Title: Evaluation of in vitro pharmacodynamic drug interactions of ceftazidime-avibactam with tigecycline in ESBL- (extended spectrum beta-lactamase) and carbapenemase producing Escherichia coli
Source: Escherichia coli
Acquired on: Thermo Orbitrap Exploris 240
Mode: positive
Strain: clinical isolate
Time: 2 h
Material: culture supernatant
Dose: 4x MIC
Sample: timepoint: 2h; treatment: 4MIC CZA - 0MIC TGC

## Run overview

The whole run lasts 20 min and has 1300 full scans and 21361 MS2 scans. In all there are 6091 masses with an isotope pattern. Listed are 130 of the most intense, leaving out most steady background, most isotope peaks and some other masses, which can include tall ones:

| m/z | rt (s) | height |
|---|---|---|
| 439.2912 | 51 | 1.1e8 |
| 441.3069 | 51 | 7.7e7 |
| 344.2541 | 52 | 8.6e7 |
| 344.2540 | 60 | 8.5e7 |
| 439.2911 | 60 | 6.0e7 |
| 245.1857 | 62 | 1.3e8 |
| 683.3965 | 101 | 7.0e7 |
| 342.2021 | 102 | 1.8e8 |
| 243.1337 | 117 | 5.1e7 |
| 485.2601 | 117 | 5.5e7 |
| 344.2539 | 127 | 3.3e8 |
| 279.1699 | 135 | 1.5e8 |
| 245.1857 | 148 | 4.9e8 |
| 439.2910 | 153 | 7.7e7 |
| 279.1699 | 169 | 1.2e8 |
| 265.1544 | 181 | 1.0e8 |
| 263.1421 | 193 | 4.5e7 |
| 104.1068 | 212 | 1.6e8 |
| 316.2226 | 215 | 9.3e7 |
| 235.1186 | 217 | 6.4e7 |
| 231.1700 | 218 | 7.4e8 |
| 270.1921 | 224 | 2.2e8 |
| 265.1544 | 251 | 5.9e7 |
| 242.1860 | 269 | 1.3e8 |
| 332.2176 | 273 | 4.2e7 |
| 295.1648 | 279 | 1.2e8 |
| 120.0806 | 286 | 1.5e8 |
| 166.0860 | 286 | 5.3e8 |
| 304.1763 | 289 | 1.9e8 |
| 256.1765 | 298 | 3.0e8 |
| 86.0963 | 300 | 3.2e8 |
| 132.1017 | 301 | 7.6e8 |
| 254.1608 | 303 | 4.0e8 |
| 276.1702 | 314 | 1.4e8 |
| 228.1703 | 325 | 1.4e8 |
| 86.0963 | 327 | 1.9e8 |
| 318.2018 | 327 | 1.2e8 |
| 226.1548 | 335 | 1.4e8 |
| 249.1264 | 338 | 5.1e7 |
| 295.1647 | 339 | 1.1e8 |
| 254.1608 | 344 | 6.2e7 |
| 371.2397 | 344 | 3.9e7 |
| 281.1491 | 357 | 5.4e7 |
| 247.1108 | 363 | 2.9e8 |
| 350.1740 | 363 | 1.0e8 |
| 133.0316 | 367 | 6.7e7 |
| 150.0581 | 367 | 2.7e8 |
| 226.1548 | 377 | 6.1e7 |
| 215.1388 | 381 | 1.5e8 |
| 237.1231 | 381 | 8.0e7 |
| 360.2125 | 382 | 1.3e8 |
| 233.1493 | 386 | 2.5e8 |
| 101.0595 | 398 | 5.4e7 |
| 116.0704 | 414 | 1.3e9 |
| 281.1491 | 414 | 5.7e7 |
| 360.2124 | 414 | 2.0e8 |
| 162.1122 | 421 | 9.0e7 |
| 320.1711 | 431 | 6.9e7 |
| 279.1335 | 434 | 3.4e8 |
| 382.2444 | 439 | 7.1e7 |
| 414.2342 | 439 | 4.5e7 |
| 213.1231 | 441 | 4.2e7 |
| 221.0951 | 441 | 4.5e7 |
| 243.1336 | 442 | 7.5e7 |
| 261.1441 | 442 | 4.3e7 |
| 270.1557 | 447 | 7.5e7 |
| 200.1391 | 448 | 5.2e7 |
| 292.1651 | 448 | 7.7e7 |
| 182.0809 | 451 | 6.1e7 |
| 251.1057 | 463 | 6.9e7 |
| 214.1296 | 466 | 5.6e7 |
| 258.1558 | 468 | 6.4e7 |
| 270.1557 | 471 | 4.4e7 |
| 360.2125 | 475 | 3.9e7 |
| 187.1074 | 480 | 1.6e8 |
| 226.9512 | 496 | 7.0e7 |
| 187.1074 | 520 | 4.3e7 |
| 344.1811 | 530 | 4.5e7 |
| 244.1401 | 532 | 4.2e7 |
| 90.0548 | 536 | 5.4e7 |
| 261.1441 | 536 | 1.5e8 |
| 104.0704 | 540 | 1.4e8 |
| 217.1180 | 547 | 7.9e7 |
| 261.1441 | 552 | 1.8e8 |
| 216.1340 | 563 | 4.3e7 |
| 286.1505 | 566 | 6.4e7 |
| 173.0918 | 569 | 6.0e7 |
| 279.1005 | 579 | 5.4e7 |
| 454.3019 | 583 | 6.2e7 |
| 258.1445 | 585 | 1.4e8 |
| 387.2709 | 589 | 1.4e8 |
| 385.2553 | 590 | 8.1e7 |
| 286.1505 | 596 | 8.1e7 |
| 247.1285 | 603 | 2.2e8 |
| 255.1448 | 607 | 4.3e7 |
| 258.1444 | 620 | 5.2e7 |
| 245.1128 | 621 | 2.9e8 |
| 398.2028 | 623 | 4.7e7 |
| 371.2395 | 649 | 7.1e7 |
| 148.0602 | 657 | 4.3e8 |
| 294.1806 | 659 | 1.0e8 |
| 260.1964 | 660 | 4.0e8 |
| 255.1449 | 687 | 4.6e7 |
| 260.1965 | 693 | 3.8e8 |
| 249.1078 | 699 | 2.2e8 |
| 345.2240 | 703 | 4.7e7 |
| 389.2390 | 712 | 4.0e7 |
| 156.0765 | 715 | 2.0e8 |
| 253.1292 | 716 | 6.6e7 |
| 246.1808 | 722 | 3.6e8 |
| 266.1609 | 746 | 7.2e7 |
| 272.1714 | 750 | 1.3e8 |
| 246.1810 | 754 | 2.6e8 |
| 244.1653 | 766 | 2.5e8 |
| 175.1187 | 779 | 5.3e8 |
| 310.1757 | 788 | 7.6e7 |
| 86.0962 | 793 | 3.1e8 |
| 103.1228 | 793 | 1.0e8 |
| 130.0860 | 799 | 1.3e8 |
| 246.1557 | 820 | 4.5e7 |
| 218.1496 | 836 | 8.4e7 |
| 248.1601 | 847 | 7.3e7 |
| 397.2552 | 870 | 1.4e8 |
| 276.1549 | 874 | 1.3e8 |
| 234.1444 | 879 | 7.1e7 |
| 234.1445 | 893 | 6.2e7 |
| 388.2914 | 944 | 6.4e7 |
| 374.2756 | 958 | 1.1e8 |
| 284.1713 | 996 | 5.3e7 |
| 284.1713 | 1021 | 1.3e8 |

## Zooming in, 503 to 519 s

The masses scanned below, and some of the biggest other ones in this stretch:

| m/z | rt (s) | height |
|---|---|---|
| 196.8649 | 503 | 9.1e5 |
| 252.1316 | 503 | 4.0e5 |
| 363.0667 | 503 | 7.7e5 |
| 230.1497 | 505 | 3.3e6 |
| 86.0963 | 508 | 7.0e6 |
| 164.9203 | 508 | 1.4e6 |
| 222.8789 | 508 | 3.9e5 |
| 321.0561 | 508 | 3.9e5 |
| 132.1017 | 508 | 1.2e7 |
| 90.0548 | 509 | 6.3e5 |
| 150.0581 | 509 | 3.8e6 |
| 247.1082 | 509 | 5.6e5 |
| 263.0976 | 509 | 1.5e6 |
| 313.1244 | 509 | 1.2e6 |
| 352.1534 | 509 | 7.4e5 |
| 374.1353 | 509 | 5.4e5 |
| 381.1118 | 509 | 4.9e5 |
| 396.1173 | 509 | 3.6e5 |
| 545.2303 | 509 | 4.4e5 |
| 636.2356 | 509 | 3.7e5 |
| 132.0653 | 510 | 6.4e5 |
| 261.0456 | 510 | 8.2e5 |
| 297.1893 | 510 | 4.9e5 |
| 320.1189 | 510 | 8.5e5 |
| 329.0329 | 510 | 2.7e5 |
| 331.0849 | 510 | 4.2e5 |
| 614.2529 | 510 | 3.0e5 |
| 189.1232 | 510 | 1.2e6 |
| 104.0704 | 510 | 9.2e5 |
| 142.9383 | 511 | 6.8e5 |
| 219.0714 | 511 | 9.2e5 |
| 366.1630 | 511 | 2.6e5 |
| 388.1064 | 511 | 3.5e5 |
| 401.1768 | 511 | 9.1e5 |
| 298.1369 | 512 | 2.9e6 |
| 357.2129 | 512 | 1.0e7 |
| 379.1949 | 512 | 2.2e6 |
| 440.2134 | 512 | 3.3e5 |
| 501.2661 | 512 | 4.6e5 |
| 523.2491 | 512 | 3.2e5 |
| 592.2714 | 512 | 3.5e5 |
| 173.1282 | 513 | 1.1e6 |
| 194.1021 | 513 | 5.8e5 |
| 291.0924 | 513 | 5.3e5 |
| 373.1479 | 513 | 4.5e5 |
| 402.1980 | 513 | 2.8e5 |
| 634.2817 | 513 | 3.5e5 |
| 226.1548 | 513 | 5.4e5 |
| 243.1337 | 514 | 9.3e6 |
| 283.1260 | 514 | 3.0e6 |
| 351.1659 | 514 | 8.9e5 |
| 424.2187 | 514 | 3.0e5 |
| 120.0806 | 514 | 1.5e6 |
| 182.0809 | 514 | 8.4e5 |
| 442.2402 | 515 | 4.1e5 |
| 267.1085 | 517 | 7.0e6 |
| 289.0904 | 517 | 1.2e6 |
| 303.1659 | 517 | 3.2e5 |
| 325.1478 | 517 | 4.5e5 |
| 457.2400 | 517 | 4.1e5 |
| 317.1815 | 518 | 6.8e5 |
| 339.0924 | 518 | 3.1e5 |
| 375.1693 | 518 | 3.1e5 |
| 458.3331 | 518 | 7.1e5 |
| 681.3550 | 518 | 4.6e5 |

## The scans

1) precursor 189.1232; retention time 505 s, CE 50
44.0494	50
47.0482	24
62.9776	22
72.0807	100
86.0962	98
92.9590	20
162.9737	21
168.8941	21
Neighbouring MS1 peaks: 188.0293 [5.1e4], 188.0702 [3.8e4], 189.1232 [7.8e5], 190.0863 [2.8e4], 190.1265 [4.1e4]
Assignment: Likely formula C8H16N2O3 ([M+H]+, ion C8H17N2O3+).
Assigned peaks: 44.0494 C2H6N+; 47.0482 C2H7O+; 72.0807 C4H10N+; 86.0962 C5H12N+

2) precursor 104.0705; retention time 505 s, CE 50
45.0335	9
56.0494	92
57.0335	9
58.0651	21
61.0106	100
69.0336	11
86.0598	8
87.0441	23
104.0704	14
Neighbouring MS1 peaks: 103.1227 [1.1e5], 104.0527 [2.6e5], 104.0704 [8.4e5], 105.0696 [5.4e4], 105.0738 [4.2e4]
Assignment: Likely formula C4H9NO2 ([M+H]+, ion C4H10NO2+).
Structure candidates for C4H9NO2 [M+H]+, most likely first: (3-aminooxetan-3-yl)methanol, NC1(CO)COC1 11%; something else 89%
Assigned peaks: 45.0335 C2H5O+; 56.0494 C3H6N+; 57.0335 C3H5O+; 58.0651 C3H8N+; 69.0336 C4H5O+; 86.0598 C4H8NO+; 87.0441 C4H7O2+; 104.0704 precursor

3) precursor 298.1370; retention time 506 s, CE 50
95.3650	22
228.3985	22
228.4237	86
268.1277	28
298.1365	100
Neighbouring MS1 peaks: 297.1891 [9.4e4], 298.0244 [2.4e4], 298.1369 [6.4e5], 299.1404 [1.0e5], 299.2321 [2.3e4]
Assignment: Composition C11H21N3NaO5+; not identified further. A better scan would help confirm this. Much of the strong signal is not assigned to this ion.

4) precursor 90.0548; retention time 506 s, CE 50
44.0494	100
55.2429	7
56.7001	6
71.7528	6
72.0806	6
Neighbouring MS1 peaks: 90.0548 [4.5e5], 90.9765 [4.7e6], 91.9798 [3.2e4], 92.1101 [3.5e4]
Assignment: Tentatively Alanine, CC(N)C(=O)O (C3H7NO2, [M+H]+).
Structure candidates for C3H7NO2 [M+H]+, most likely first: Alanine, CC(N)C(=O)O 51%; Sarcosine, CNCC(=O)O 13%; something else 36%
Assigned peaks: 44.0494 C2H6N+

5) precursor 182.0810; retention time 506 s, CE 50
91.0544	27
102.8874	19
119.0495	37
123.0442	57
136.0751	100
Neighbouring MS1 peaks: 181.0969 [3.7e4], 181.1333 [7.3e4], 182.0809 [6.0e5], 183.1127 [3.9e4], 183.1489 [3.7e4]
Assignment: Tentatively Tyrosine, NC(Cc1ccc(O)cc1)C(=O)O or a related isomer (C9H11NO3, [M+H]+).
Structure candidates for C9H11NO3 [M+H]+, most likely first: Tyrosine, NC(Cc1ccc(O)cc1)C(=O)O 43%; o-Tyrosine, NC(Cc1ccccc1O)C(=O)O 4%; 3-Hydroxyphenylalanine, NC(Cc1cccc(O)c1)C(=O)O 3%; something else 50%
Assigned peaks: 91.0544 C7H7+; 119.0495 C8H7O+; 123.0442 C7H7O2+; 136.0751 C8H10NO+

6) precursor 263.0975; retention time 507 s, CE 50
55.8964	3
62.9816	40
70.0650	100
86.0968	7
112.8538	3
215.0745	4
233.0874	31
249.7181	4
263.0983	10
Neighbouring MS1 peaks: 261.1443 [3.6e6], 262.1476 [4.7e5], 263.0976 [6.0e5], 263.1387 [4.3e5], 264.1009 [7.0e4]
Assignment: Losses from the precursor: CH2O to 233.0874. Low-mass fragments fit 70.0650 C4H8N+. Possible markers: 70.0650 (proline immonium). No formula scored well. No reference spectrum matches.

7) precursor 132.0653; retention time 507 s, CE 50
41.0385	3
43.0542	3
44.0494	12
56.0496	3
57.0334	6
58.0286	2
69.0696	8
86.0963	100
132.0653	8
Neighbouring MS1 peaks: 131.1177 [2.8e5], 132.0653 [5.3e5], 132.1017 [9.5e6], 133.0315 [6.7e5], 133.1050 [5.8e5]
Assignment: Composition C5H10NO3+; not identified further. Much of the strong signal is not assigned to this ion. The spectrum may be mixed.

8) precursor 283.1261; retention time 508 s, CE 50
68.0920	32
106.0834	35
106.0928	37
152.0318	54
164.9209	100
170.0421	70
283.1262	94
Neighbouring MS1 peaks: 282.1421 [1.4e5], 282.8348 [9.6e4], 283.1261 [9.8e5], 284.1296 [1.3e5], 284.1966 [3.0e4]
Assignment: Likely formula C11H20N2O5 ([M+Na]+, ion C11H20N2NaO5+).

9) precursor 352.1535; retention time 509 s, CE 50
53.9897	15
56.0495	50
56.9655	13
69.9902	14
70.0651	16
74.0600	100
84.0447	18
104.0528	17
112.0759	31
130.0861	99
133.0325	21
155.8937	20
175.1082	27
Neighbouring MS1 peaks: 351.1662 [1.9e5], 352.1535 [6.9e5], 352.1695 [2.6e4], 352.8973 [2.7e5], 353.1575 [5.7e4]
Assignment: Tentatively Thr-Thr-Met, CSCCC(NC(=O)C(NC(=O)C(N)C(C)O)C(C)O)C(=O)O or a related isomer (C13H25N3O6S, [M+H]+).
Structure candidates for C13H25N3O6S [M+H]+, most likely first: Thr-Thr-Met, CSCCC(NC(=O)C(NC(=O)C(N)C(C)O)C(C)O)C(=O)O 31%; something else 69%
Assigned peaks: 56.0495 C3H6N+; 70.0651 C4H8N+; 74.0600 C3H8NO+; 84.0447 C4H6NO+; 104.0528 C4H10NS+; 112.0759 C6H10NO+; 130.0861 C6H12NO2+; 133.0325 C5H9O2S+; 175.1082 C7H15N2O3+

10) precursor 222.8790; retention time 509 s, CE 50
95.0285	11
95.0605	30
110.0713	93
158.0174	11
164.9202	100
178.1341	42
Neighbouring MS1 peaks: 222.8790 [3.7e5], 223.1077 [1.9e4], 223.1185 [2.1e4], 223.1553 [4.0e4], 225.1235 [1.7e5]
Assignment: No formula scored well. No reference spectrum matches.

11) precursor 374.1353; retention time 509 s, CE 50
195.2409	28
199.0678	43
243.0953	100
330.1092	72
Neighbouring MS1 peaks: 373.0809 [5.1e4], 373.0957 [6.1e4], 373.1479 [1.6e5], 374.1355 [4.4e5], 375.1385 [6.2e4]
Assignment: Elutes with scan 9, and together they fit one molecule, C13H25N3O6S, as [M+H]+ there and [M+Na]+ here. The ion is then C13H25N3NaO6S+.
Structure candidates for C13H25N3O6S [M+Na]+, most likely first: Thr-Thr-Met, CSCCC(NC(=O)C(NC(=O)C(N)C(C)O)C(C)O)C(=O)O 48%; something else 52%
Assigned peaks: 199.0678 C6H12N2NaO4+; 243.0953 C8H16N2NaO5+; 330.1092 C11H21N3NaO5S+

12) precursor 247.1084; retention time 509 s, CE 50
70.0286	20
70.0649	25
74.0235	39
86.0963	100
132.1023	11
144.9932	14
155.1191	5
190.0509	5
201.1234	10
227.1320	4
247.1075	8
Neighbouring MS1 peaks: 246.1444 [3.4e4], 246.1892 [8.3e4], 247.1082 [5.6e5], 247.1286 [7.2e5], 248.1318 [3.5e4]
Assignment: Likely formula C8H20N2O3S ([M+Na]+, ion C8H20N2NaO3S+). A better scan would help confirm this. The spectrum may be mixed.
Structure candidates for C8H20N2O3S [M+Na]+, most likely first: 3-[3-aminopropyl(dimethyl)azaniumyl]propane-1-sulfonate, C[N+](C)(CCCN)CCCS(=O)(=O)[O-] 26%; something else 74%
Assigned peaks: 70.0286 C3H4NO+; 70.0649 C4H8N+; 74.0235 C2H4NO2+; 86.0963 C5H12N+; 132.1023 C6H14NO2+; 144.9932 C3H6NaO3S+; 190.0509 C5H13NNaO3S+; 247.1075 precursor

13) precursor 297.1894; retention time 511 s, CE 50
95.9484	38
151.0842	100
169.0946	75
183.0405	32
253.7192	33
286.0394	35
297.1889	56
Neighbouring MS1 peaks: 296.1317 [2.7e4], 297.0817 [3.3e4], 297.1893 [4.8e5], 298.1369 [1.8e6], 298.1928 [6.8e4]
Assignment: Tentative composition C12H26N4NaO3+. A better scan would help confirm this.
Assigned peaks: 151.0842 C6H12N2NaO+; 169.0946 C6H14N2NaO2+; 297.1889 precursor

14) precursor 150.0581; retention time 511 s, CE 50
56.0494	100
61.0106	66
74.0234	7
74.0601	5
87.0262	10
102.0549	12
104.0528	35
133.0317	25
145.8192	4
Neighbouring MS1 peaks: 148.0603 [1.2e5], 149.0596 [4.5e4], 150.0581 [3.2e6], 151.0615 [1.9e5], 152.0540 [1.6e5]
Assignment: Level 2: Methionine | C5H11NO2S | [M+H]+ | C(CC(N)C(=O)O)SC.
Assigned peaks: 56.0494 C3H6N+; 61.0106 C2H5S+; 74.0234 C2H4NO2+; 74.0601 C3H8NO+; 87.0262 C4H7S+; 102.0549 C4H8NO2+; 104.0528 C4H10NS+; 133.0317 C5H9O2S+

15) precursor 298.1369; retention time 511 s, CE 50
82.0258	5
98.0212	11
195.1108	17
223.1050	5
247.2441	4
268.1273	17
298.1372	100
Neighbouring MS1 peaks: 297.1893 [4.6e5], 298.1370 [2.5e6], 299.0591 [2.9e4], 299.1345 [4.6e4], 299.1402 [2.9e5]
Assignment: Likely formula C11H21N3O5 ([M+Na]+, ion C11H21N3NaO5+).
Structure candidates for C11H21N3O5 [M+Na]+, most likely first: Ser-Ile-Gly, CCC(C)C(NC(=O)C(N)CO)C(=O)NCC(=O)O 8%; Ser-Leu-Gly, CC(C)CC(NC(=O)C(N)CO)C(=O)NCC(=O)O 4%; something else 88%
Assigned peaks: 82.0258 C2H5NNaO+; 98.0212 C2H5NNaO2+; 195.1108 C8H16N2NaO2+; 223.1050 C9H16N2NaO3+; 268.1273 C10H19N3NaO4+; 298.1372 precursor

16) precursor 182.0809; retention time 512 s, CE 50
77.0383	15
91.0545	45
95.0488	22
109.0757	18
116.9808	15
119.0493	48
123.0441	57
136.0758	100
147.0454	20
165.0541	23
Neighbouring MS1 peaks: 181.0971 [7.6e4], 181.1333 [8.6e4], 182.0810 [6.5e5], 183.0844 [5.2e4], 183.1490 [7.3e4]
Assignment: Level 2: Tyrosine | C9H11NO3 | [M+H]+ | c1(CC(N)C(=O)O)ccc(O)cc1.
Assigned peaks: 77.0383 C6H5+; 91.0545 C7H7+; 95.0488 C6H7O+; 119.0493 C8H7O+; 123.0441 C7H7O2+; 136.0758 C8H10NO+; 165.0541 C9H9O3+

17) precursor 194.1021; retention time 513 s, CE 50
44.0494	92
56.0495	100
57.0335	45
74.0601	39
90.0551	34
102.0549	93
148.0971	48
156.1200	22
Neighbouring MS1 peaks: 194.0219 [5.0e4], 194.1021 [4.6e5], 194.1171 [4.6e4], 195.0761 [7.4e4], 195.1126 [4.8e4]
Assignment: Likely formula C7H15NO5 ([M+H]+, ion C7H16NO5+).
Structure candidates for C7H15NO5 [M+H]+, most likely first: CC(NCC(O)C(O)CO)C(=O)O 32%; CC(NC(CO)(CO)CO)C(=O)O 16%; CC(O)C(=O)NC(CO)(CO)CO 4%; something else 48%
Assigned peaks: 44.0494 C2H6N+; 56.0495 C3H6N+; 57.0335 C3H5O+; 74.0601 C3H8NO+; 90.0551 C3H8NO2+; 102.0549 C4H8NO2+; 148.0971 C6H14NO3+

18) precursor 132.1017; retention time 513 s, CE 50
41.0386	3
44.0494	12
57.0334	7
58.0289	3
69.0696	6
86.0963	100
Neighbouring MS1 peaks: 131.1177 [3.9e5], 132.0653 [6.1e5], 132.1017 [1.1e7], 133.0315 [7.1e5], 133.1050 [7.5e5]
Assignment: Tentative: Leucine (C6H13NO2, [M+H]+), CC(C)CC(N)C(=O)O, or a close isomer. The isomer Norleucine (CCCCC(N)C(=O)O) fits about as well.
Assigned peaks: 41.0386 C3H5+; 44.0494 C2H6N+; 69.0696 C5H9+; 86.0963 C5H12N+

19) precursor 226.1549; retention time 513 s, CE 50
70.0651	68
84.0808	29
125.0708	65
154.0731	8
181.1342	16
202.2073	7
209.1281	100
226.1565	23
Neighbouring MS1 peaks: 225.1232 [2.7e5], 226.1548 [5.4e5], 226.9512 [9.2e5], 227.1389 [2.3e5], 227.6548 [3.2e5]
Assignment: Likely formula C11H19N3O2 ([M+H]+, ion C11H20N3O2+).
Assigned peaks: 70.0651 C4H8N+; 84.0808 C5H10N+; 125.0708 C6H9N2O+; 181.1342 C10H17N2O+; 209.1281 C11H17N2O2+; 226.1565 precursor

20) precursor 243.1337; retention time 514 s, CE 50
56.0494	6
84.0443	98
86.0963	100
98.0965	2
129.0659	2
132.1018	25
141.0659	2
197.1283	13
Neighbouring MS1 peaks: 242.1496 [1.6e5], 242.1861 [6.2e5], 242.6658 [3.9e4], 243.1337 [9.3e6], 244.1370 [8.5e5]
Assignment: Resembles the [M+H]+ spectrum of Pyroglutamylvaline (CC(C)C(NC(=O)C1CCC(=O)N1)C(=O)O, m/z 229.1183); the precursor differs by +CH2. That gives C11H18N2O4 ([M+H]+). Reads as one more CH2 (methylated form or homolog). Treat the relationship as a lead only.
Assigned peaks: 56.0494 C3H6N+; 84.0443 C4H6NO+; 86.0963 C5H12N+; 129.0659 C5H9N2O2+; 132.1018 C6H14NO2+; 197.1283 C10H17N2O2+

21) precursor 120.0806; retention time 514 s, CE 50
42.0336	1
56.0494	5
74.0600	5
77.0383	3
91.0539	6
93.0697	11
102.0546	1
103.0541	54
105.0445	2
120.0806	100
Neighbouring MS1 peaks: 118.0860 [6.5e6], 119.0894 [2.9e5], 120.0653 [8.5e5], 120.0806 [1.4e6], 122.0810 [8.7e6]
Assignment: Composition C8H10N+; not identified further. Possibly formed in the source.
Assigned peaks: 56.0494 C3H6N+; 77.0383 C6H5+; 91.0539 C7H7+; 93.0697 C7H9+; 103.0541 C8H7+; 120.0806 precursor

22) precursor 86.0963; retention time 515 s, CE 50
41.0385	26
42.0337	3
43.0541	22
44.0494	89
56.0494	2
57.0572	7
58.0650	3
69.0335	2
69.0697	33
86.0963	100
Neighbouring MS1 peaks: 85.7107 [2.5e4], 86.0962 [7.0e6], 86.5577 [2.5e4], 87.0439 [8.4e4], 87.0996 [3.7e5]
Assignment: Composition C5H12N+; not identified further. Possibly formed in the source.
Assigned peaks: 41.0385 C3H5+; 43.0541 C3H7+; 44.0494 C2H6N+; 69.0697 C5H9+; 86.0963 precursor

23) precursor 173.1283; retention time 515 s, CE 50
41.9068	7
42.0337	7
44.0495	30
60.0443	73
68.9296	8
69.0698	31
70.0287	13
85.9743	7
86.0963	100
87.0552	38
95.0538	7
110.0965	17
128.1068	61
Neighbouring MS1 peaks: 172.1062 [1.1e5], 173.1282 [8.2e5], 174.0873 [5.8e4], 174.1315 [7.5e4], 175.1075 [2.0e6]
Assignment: Composition C8H17N2O2+; not identified further.
Assigned peaks: 42.0337 C2H4N+; 44.0495 C2H6N+; 60.0443 C2H6NO+; 69.0698 C5H9+; 70.0287 C3H4NO+; 86.0963 C5H12N+; 87.0552 C3H7N2O+; 110.0965 C7H12N+; 128.1068 C7H14NO+

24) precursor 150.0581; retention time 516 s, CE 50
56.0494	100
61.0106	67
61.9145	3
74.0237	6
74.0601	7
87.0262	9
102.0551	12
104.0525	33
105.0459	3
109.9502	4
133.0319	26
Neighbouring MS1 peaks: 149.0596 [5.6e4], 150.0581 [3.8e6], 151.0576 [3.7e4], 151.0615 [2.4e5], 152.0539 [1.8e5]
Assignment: [M+H]+ of Methionine (C5H11NO2S); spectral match. CSCCC(N)C(=O)O.
Assigned peaks: 56.0494 C3H6N+; 61.0106 C2H5S+; 74.0237 C2H4NO2+; 74.0601 C3H8NO+; 87.0262 C4H7S+; 102.0551 C4H8NO2+; 104.0525 C4H10NS+; 133.0319 C5H9O2S+

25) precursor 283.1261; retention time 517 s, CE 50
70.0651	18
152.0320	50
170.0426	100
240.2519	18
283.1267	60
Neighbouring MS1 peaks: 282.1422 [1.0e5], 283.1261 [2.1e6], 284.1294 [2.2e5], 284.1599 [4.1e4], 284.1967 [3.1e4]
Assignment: Likely formula C11H20N2O5 ([M+Na]+, ion C11H20N2NaO5+). Class: Carboxylic acids and derivatives.
Structure candidates for C11H20N2O5 [M+Na]+, most likely first: Isoleucylglutamate, CCC(C)C(N)C(=O)NC(CCC(=O)O)C(=O)O 5%; Glu-Leu, CC(C)CC(NC(=O)C(N)CCC(=O)O)C(=O)O 4%; Leu-Glu, CC(C)CC(N)C(=O)NC(CCC(=O)O)C(=O)O 3%; something else 88%
Assigned peaks: 70.0651 C4H8N+; 152.0320 C5H7NNaO3+; 170.0426 C5H9NNaO4+; 283.1267 precursor

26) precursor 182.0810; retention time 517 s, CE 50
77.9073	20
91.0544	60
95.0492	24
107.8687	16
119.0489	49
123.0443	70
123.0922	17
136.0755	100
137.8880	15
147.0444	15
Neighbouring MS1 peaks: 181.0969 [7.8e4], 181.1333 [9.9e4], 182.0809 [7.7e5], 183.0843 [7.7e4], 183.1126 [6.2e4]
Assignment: [M+H]+, C9H11NO3, NC(Cc1ccc(O)cc1)C(=O)O, Tyrosine [level 2].
Assigned peaks: 91.0544 C7H7+ benzyl/tropylium; 95.0492 C6H7O+ (piece *c1ccc(O)cc1); 119.0489 C8H7O+; 123.0443 C7H7O2+; 136.0755 C8H10NO+ tyrosine immonium; 147.0444 C9H7O2+

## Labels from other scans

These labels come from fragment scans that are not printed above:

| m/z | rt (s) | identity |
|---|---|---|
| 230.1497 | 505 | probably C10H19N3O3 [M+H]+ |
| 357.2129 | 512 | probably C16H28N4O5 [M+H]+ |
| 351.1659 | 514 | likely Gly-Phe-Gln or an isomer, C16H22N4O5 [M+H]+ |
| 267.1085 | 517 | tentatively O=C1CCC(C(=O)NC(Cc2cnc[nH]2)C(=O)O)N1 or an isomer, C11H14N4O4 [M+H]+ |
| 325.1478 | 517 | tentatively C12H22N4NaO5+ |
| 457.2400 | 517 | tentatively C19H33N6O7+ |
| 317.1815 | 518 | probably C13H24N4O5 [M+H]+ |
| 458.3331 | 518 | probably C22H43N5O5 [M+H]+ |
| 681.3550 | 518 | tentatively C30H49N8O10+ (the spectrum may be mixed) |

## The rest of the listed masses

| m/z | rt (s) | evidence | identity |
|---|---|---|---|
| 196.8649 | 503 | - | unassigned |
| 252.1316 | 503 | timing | probably [M+Na]+ of the molecule that gives 230.1497 (C10H19N3O3) |
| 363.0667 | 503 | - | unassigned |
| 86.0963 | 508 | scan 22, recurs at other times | C5H12N+ (perhaps background, or a peak's tail) |
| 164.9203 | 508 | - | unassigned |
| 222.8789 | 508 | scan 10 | unassigned |
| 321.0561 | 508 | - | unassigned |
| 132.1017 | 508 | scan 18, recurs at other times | tentatively Leucine or an isomer, C6H13NO2 [M+H]+ (perhaps background, or a peak's tail) |
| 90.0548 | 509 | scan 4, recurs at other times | tentatively Alanine, C3H7NO2 [M+H]+ (perhaps background, or a peak's tail) |
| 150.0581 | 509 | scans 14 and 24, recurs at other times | putatively Methionine, C5H11NO2S [M+H]+ (perhaps background, or a peak's tail) |
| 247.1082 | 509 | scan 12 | probably C8H20N2O3S [M+Na]+ (the spectrum may be mixed) |
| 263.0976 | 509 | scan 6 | unassigned |
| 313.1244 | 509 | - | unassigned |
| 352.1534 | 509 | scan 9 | tentatively Thr-Thr-Met or an isomer, C13H25N3O6S [M+H]+ |
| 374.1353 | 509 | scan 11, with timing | probably [M+Na]+ of the molecule that gives 352.1534 (tentatively Thr-Thr-Met or an isomer) |
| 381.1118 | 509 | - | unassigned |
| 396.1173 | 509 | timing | probably [M+2Na-H]+ of the molecule that gives 352.1534 (tentatively Thr-Thr-Met or an isomer) |
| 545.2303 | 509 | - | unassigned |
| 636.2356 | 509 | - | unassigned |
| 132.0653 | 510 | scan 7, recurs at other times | probably C5H10NO3+ (the spectrum may be mixed) (perhaps background, or a peak's tail) |
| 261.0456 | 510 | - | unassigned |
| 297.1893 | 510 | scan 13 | tentatively C12H26N4NaO3+ |
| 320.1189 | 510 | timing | probably [M+2Na-H]+ of the molecule that gives 298.1369 (C11H21N3O5) |
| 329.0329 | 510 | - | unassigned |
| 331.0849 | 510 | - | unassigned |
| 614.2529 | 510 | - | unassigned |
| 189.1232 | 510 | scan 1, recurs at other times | probably C8H16N2O3 [M+H]+ (perhaps background, or a peak's tail) |
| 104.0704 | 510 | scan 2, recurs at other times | probably C4H9NO2 [M+H]+ (perhaps background, or a peak's tail) |
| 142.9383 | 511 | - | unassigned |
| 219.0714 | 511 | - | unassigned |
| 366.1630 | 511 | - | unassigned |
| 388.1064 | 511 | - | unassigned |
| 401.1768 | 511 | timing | probably [M+2Na-H]+ of the molecule that gives 357.2129 (C16H28N4O5) |
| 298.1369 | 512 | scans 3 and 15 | probably C11H21N3O5 [M+Na]+ |
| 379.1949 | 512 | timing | probably [M+Na]+ of the molecule that gives 357.2129 (C16H28N4O5) |
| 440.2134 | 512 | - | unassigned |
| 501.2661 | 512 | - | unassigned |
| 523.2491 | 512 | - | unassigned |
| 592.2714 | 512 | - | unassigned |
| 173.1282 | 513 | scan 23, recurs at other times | C8H17N2O2+ (perhaps background, or a peak's tail) |
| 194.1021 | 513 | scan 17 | probably C7H15NO5 [M+H]+ |
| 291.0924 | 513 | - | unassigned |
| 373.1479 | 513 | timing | probably [M+Na]+ of the molecule that gives 351.1659 (likely Gly-Phe-Gln or an isomer) |
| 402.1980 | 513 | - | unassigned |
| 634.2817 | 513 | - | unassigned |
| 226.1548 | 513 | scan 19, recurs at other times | probably C11H19N3O2 [M+H]+ (perhaps background, or a peak's tail) |
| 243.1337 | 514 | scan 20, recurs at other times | probably C11H18N2O4 [M+H]+ (perhaps background, or a peak's tail) |
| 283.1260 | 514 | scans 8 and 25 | probably C11H20N2O5 [M+Na]+ |
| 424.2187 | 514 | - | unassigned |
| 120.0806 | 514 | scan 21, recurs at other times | C8H10N+ (perhaps background, or a peak's tail) |
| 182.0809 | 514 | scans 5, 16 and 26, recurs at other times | putatively Tyrosine, C9H11NO3 [M+H]+ (perhaps background, or a peak's tail) |
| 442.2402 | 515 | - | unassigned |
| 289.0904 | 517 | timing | probably [M+Na]+ of the molecule that gives 267.1085 (tentatively O=C1CCC(C(=O)NC(Cc2cnc[nH]2)C(=O)O)N1 or an isomer) |
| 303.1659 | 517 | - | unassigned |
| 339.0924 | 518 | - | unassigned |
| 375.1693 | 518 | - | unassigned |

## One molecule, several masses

- At 505 s, 2 masses probably come from one molecule, C10H19N3O3: 230.1497 [M+H]+ and 252.1316 [M+Na]+.
- At 509 s, 3 masses probably come from one molecule, tentatively Thr-Thr-Met or an isomer (C13H25N3O6S): 352.1534 [M+H]+, 374.1353 [M+Na]+ and 396.1173 [M+2Na-H]+.
- At 512 s, 2 masses probably come from one molecule, C11H21N3O5: 298.1369 [M+Na]+ and 320.1189 [M+2Na-H]+.
- At 512 s, 3 masses probably come from one molecule, C16H28N4O5: 357.2129 [M+H]+, 379.1949 [M+Na]+ and 401.1768 [M+2Na-H]+.
- At 514 s, 2 masses probably come from one molecule, likely Gly-Phe-Gln or an isomer (C16H22N4O5): 351.1659 [M+H]+ and 373.1479 [M+Na]+.
- At 517 s, 2 masses probably come from one molecule, tentatively O=C1CCC(C(=O)NC(Cc2cnc[nH]2)C(=O)O)N1 or an isomer (C11H14N4O4): 267.1085 [M+H]+ and 289.0904 [M+Na]+.